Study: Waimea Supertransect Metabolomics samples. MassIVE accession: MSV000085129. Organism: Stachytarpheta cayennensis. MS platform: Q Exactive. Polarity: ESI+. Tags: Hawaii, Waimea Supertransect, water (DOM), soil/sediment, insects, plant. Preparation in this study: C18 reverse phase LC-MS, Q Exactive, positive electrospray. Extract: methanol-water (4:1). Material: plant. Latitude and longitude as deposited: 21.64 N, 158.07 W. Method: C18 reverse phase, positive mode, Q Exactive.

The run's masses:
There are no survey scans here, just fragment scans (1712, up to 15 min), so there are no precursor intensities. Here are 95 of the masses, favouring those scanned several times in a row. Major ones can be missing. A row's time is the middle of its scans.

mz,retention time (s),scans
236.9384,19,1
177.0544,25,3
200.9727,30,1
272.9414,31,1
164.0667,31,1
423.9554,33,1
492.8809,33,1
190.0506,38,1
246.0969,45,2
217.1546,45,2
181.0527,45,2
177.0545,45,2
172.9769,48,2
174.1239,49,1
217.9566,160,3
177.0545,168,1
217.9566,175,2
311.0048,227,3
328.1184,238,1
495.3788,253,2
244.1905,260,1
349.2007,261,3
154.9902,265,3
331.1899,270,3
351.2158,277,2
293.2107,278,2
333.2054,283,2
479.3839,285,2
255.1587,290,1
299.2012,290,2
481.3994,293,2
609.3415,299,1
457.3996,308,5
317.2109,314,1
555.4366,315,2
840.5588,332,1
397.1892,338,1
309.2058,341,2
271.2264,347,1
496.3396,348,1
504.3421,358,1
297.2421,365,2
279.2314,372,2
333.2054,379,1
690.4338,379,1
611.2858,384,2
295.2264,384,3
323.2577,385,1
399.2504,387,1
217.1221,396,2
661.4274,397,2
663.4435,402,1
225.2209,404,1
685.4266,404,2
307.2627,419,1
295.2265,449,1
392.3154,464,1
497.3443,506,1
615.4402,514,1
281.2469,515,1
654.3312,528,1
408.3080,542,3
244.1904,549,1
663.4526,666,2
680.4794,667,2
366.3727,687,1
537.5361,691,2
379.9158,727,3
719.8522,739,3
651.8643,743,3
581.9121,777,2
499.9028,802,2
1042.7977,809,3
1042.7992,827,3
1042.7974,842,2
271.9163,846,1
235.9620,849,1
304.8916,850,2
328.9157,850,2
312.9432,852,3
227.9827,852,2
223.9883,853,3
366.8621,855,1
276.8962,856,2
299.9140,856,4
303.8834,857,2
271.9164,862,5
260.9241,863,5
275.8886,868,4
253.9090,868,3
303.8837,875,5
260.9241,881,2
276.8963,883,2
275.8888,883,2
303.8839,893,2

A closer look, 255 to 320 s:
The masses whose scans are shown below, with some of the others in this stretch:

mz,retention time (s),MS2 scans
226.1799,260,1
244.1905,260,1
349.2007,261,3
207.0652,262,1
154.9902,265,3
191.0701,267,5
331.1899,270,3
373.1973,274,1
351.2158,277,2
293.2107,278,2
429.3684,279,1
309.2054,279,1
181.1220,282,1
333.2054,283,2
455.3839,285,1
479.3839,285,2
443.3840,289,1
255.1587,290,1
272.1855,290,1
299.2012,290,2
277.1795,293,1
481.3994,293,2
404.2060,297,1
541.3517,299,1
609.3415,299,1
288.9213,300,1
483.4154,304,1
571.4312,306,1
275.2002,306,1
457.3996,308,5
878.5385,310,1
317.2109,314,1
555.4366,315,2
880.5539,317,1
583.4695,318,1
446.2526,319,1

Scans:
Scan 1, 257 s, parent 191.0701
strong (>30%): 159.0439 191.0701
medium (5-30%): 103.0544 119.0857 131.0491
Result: Level 3: related to the [M+H-H2O]+ ion of Sinapyl alcohol, COc1cc(C=CCO)cc(OC)c1O, with -H2 (-2.0157 Da). That gives C11H11O3+. The link is tentative.
Peak formulas, by exact mass: 103.0544 C8H7+ (loss of C3H4O3); 119.0857 C9H11+ (loss of C2O3); 131.0491 C9H7O+ (loss of C2H4O2); 159.0439 C10H7O2+ (loss of CH4O); 191.0701 C11H11O3+ (precursor)

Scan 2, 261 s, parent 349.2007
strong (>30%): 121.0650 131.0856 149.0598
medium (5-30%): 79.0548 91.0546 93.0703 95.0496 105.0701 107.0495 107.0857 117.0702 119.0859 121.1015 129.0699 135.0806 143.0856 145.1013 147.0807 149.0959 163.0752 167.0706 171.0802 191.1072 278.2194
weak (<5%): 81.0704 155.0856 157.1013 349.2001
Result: The ion is C20H29O5+.
Peak formulas, by exact mass: 79.0548 C6H7+; 81.0704 C6H9+; 91.0546 C7H7+; 93.0703 C7H9+; 95.0496 C6H7O+; 105.0701 C8H9+; 107.0495 C7H7O+; 107.0857 C8H11+; 117.0702 C9H9+; 119.0859 C9H11+; 121.0650 C8H9O+; 121.1015 C9H13+; 129.0699 C10H9+; 131.0856 C10H11+; 135.0806 C9H11O+; 143.0856 C11H11+; 145.1013 C11H13+; 147.0807 C10H11O+; 149.0598 C9H9O2+; 149.0959 C10H13O+; 155.0856 C12H11+; 157.1013 C12H13+; 163.0752 C10H11O2+; 167.0706 C9H11O3+; 171.0802 C12H11O+; 191.1072 C12H15O2+; 349.2001 C20H29O5+ (precursor)

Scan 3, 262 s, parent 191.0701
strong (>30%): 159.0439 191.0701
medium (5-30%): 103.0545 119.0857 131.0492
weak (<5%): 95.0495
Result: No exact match. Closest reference: Sinapyl alcohol, COc1cc(C=CCO)cc(OC)c1O ([M+H-H2O]+ 193.0859), shifted by -2.0157 (-H2). Ion formula C11H11O3+. Treat the relationship as a lead only.
Peak formulas, by exact mass: 95.0495 C6H7O+ (loss of C5H4O2); 103.0545 C8H7+ (loss of C3H4O3); 119.0857 C9H11+ (loss of C2O3); 131.0492 C9H7O+ (loss of C2H4O2); 159.0439 C10H7O2+ (loss of CH4O); 191.0701 C11H11O3+ (precursor)

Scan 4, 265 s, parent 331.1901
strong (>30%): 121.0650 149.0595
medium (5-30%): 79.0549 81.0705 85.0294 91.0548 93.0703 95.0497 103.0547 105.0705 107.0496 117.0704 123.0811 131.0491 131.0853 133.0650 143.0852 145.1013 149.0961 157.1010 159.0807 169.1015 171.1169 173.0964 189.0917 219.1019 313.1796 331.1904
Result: The ion is C20H27O4+.
Peak formulas, by exact mass: 79.0549 C6H7+; 81.0705 C6H9+; 85.0294 C4H5O2+; 91.0548 C7H7+; 93.0703 C7H9+; 95.0497 C6H7O+; 103.0547 C8H7+; 105.0705 C8H9+; 107.0496 C7H7O+; 117.0704 C9H9+; 121.0650 C8H9O+; 123.0811 C8H11O+; 131.0491 C9H7O+; 131.0853 C10H11+; 133.0650 C9H9O+; 143.0852 C11H11+; 145.1013 C11H13+; 149.0595 C9H9O2+; 149.0961 C10H13O+; 157.1010 C12H13+; 159.0807 C11H11O+; 169.1015 C13H13+; 171.1169 C13H15+; 173.0964 C12H13O+; 189.0917 C12H13O2+; 219.1019 C13H15O3+; 313.1796 C20H25O3+ (loss of H2O); 331.1904 C20H27O4+ (precursor)

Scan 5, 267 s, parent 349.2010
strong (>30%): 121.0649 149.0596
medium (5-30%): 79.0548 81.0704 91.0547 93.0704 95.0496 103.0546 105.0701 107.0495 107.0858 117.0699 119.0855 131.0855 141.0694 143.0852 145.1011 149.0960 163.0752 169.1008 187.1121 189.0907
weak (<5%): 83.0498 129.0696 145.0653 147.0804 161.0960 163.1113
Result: The ion is C20H29O5+.
Peak formulas, by exact mass: 79.0548 C6H7+; 81.0704 C6H9+; 83.0498 C5H7O+; 91.0547 C7H7+; 93.0704 C7H9+; 95.0496 C6H7O+; 103.0546 C8H7+; 105.0701 C8H9+; 107.0495 C7H7O+; 107.0858 C8H11+; 117.0699 C9H9+; 119.0855 C9H11+; 121.0649 C8H9O+; 129.0696 C10H9+; 131.0855 C10H11+; 141.0694 C11H9+; 143.0852 C11H11+; 145.0653 C10H9O+; 145.1011 C11H13+; 147.0804 C10H11O+; 149.0596 C9H9O2+; 149.0960 C10H13O+; 161.0960 C11H13O+; 163.0752 C10H11O2+; 163.1113 C11H15O+; 169.1008 C13H13+; 187.1121 C13H15O+; 189.0907 C12H13O2+

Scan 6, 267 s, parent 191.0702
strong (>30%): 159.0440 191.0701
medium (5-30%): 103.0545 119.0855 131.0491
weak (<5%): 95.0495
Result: The ion is C11H11O3+.
Peak formulas, by exact mass: 95.0495 C6H7O+ (loss of C5H4O2); 103.0545 C8H7+ (loss of C3H4O3); 119.0855 C9H11+ (loss of C2O3); 131.0491 C9H7O+ (loss of C2H4O2); 159.0440 C10H7O2+ (loss of CH4O); 191.0701 C11H11O3+ (precursor)

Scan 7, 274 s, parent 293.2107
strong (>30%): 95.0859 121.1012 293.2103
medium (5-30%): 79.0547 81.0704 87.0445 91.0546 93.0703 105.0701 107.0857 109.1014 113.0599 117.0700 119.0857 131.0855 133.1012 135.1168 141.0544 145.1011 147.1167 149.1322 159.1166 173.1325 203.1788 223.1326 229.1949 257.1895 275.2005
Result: A weak lead: FA 18:4;O, C18H28O3, [M+H]+.
Peak formulas, by exact mass: 79.0547 C6H7+; 81.0704 C6H9+; 87.0445 C4H7O2+; 91.0546 C7H7+; 93.0703 C7H9+; 95.0859 C7H11+; 105.0701 C8H9+; 107.0857 C8H11+; 109.1014 C8H13+; 113.0599 C6H9O2+; 117.0700 C9H9+; 119.0857 C9H11+; 121.1012 C9H13+; 131.0855 C10H11+; 133.1012 C10H13+; 135.1168 C10H15+; 141.0544 C7H9O3+; 145.1011 C11H13+; 147.1167 C11H15+; 149.1322 C11H17+; 159.1166 C12H15+; 173.1325 C13H17+; 203.1788 C15H23+ (loss of C3H6O3); 223.1326 C13H19O3+ (loss of C5H10); 229.1949 C17H25+ (loss of CH2O2 + H2O); 257.1895 C18H25O+ (loss of 2 H2O); 275.2005 C18H27O2+ (loss of H2O); 293.2103 C18H29O3+ (precursor)

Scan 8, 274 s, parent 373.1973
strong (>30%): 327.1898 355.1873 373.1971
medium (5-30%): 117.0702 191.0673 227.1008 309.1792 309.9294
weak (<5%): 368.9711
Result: The ion is C20H30NaO5+. A better scan would help confirm this.

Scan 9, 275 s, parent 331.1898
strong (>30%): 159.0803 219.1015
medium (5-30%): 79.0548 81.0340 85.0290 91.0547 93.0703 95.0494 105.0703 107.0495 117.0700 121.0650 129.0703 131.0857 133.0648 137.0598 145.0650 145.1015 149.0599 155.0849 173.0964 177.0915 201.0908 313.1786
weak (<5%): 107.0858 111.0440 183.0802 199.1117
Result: The ion is C20H27O4+.
Peak formulas, by exact mass: 79.0548 C6H7+; 81.0340 C5H5O+; 85.0290 C4H5O2+; 91.0547 C7H7+; 93.0703 C7H9+; 95.0494 C6H7O+; 105.0703 C8H9+; 107.0495 C7H7O+; 107.0858 C8H11+; 111.0440 C6H7O2+; 117.0700 C9H9+; 121.0650 C8H9O+; 129.0703 C10H9+; 131.0857 C10H11+; 133.0648 C9H9O+; 137.0598 C8H9O2+; 145.0650 C10H9O+; 145.1015 C11H13+; 149.0599 C9H9O2+; 155.0849 C12H11+; 159.0803 C11H11O+; 173.0964 C12H13O+; 177.0915 C11H13O2+; 183.0802 C13H11O+; 199.1117 C14H15O+; 201.0908 C13H13O2+; 219.1015 C13H15O3+

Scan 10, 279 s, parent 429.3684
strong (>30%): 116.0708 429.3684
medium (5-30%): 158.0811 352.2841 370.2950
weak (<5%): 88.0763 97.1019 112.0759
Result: Best ion formula, uncertain: C24H49N2O4+. Likely class: Carboxylic acids and derivatives.
Peak formulas, by exact mass: 88.0763 C4H10NO+; 97.1019 C7H13+; 112.0759 C6H10NO+; 116.0708 C5H10NO2+; 158.0811 C7H12NO3+; 370.2950 C21H40NO4+ (loss of C3H9N); 429.3684 C24H49N2O4+ (precursor)

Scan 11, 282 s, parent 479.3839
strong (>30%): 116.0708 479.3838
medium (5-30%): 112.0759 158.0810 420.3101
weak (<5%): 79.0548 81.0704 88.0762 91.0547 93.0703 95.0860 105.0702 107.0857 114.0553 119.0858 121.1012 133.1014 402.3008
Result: Best ion formula, uncertain: C28H51N2O4+.
Peak formulas, by exact mass: 79.0548 C6H7+; 81.0704 C6H9+; 88.0762 C4H10NO+; 91.0547 C7H7+; 93.0703 C7H9+; 95.0860 C7H11+; 105.0702 C8H9+; 107.0857 C8H11+; 112.0759 C6H10NO+; 114.0553 C5H8NO2+; 116.0708 C5H10NO2+; 119.0858 C9H11+; 121.1012 C9H13+; 133.1014 C10H13+; 158.0810 C7H12NO3+; 402.3008 C25H40NO3+; 479.3838 C28H51N2O4+ (precursor)

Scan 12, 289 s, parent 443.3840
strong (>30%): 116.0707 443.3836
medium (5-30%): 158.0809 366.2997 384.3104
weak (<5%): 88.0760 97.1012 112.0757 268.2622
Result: Ranked ion formulas (unconfirmed): C25H51N2O4+, score 0.85. The first would be C25H50N2O4 as [M+H]+. Assuming C25H51N2O4+: assigned product ions: 384.3104 C22H42NO4+, 158.0809 C7H12NO3+, 116.0707 C5H10NO2+, 112.0757 C6H10NO+, 97.1012 C7H13+, 88.0760 C4H10NO+.

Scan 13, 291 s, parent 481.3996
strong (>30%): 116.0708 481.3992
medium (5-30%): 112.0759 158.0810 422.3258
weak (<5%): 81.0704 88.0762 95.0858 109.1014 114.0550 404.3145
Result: Best ion formula, uncertain: C28H53N2O4+.
Peak formulas, by exact mass: 81.0704 C6H9+; 88.0762 C4H10NO+; 95.0858 C7H11+; 109.1014 C8H13+; 112.0759 C6H10NO+; 114.0550 C5H8NO2+; 116.0708 C5H10NO2+; 158.0810 C7H12NO3+; 481.3992 C28H53N2O4+ (precursor)

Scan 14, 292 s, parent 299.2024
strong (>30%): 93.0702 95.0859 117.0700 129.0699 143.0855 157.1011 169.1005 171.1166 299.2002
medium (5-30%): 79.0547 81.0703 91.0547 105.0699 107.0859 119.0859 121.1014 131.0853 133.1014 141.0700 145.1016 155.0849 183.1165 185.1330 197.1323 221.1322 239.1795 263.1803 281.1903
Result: Unknown.

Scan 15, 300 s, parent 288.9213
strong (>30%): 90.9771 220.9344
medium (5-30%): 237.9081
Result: Reads as inorganic or metal-containing ion.

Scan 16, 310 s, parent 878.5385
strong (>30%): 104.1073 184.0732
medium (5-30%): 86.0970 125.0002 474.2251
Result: No confident match or formula.

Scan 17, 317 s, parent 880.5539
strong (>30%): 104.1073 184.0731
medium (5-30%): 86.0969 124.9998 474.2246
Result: Not annotated.

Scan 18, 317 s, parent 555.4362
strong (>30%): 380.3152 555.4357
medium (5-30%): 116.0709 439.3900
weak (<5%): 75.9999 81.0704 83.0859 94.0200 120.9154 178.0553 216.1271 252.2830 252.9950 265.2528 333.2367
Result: The ion is C31H59N2O6+.

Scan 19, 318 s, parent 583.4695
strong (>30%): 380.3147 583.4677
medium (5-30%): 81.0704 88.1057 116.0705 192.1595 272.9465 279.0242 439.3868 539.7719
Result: Not annotated.

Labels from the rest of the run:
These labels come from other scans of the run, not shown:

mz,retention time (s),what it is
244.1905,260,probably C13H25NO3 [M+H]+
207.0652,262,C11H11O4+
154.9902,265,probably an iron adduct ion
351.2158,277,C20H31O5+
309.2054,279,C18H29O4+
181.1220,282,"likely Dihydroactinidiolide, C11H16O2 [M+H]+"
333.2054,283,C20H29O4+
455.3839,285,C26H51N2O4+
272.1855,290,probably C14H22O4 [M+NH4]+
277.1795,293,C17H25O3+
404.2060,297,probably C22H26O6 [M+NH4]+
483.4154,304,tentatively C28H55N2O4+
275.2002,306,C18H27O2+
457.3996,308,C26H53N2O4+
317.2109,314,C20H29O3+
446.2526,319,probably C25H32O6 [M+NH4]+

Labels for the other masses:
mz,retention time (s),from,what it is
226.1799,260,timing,probably [M+H-H2O]+ of the molecule that gives 244.1905 (C13H25NO3)
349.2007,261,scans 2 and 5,C20H29O5+
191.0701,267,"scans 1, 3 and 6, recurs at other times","C11H11O3+ (perhaps background, or a peak's tail)"
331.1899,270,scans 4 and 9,C20H27O4+
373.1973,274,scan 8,probably C20H30NaO5+
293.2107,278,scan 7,"tentatively FA 18:4;O, C18H28O3 [M+H]+"
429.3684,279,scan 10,tentatively C24H49N2O4+
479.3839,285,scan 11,tentatively C28H51N2O4+
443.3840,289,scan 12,no label
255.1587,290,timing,probably [M+H]+ of the molecule that gives 272.1855 (C14H22O4)
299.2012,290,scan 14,no label
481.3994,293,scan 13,tentatively C28H53N2O4+
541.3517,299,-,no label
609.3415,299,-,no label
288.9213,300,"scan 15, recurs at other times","probably an inorganic or metal-containing ion (perhaps background, or a peak's tail)"
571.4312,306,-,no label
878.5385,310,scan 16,no label
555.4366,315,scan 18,probably C31H59N2O6+
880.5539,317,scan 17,no label
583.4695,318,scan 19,no label

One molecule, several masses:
- At 260 s, 2 masses probably come from one molecule, C13H25NO3: 244.1905 [M+H]+ and 226.1799 [M+H-H2O]+.
- At 290 s, 2 masses probably come from one molecule, C14H22O4: 272.1855 [M+NH4]+ and 255.1587 [M+H]+.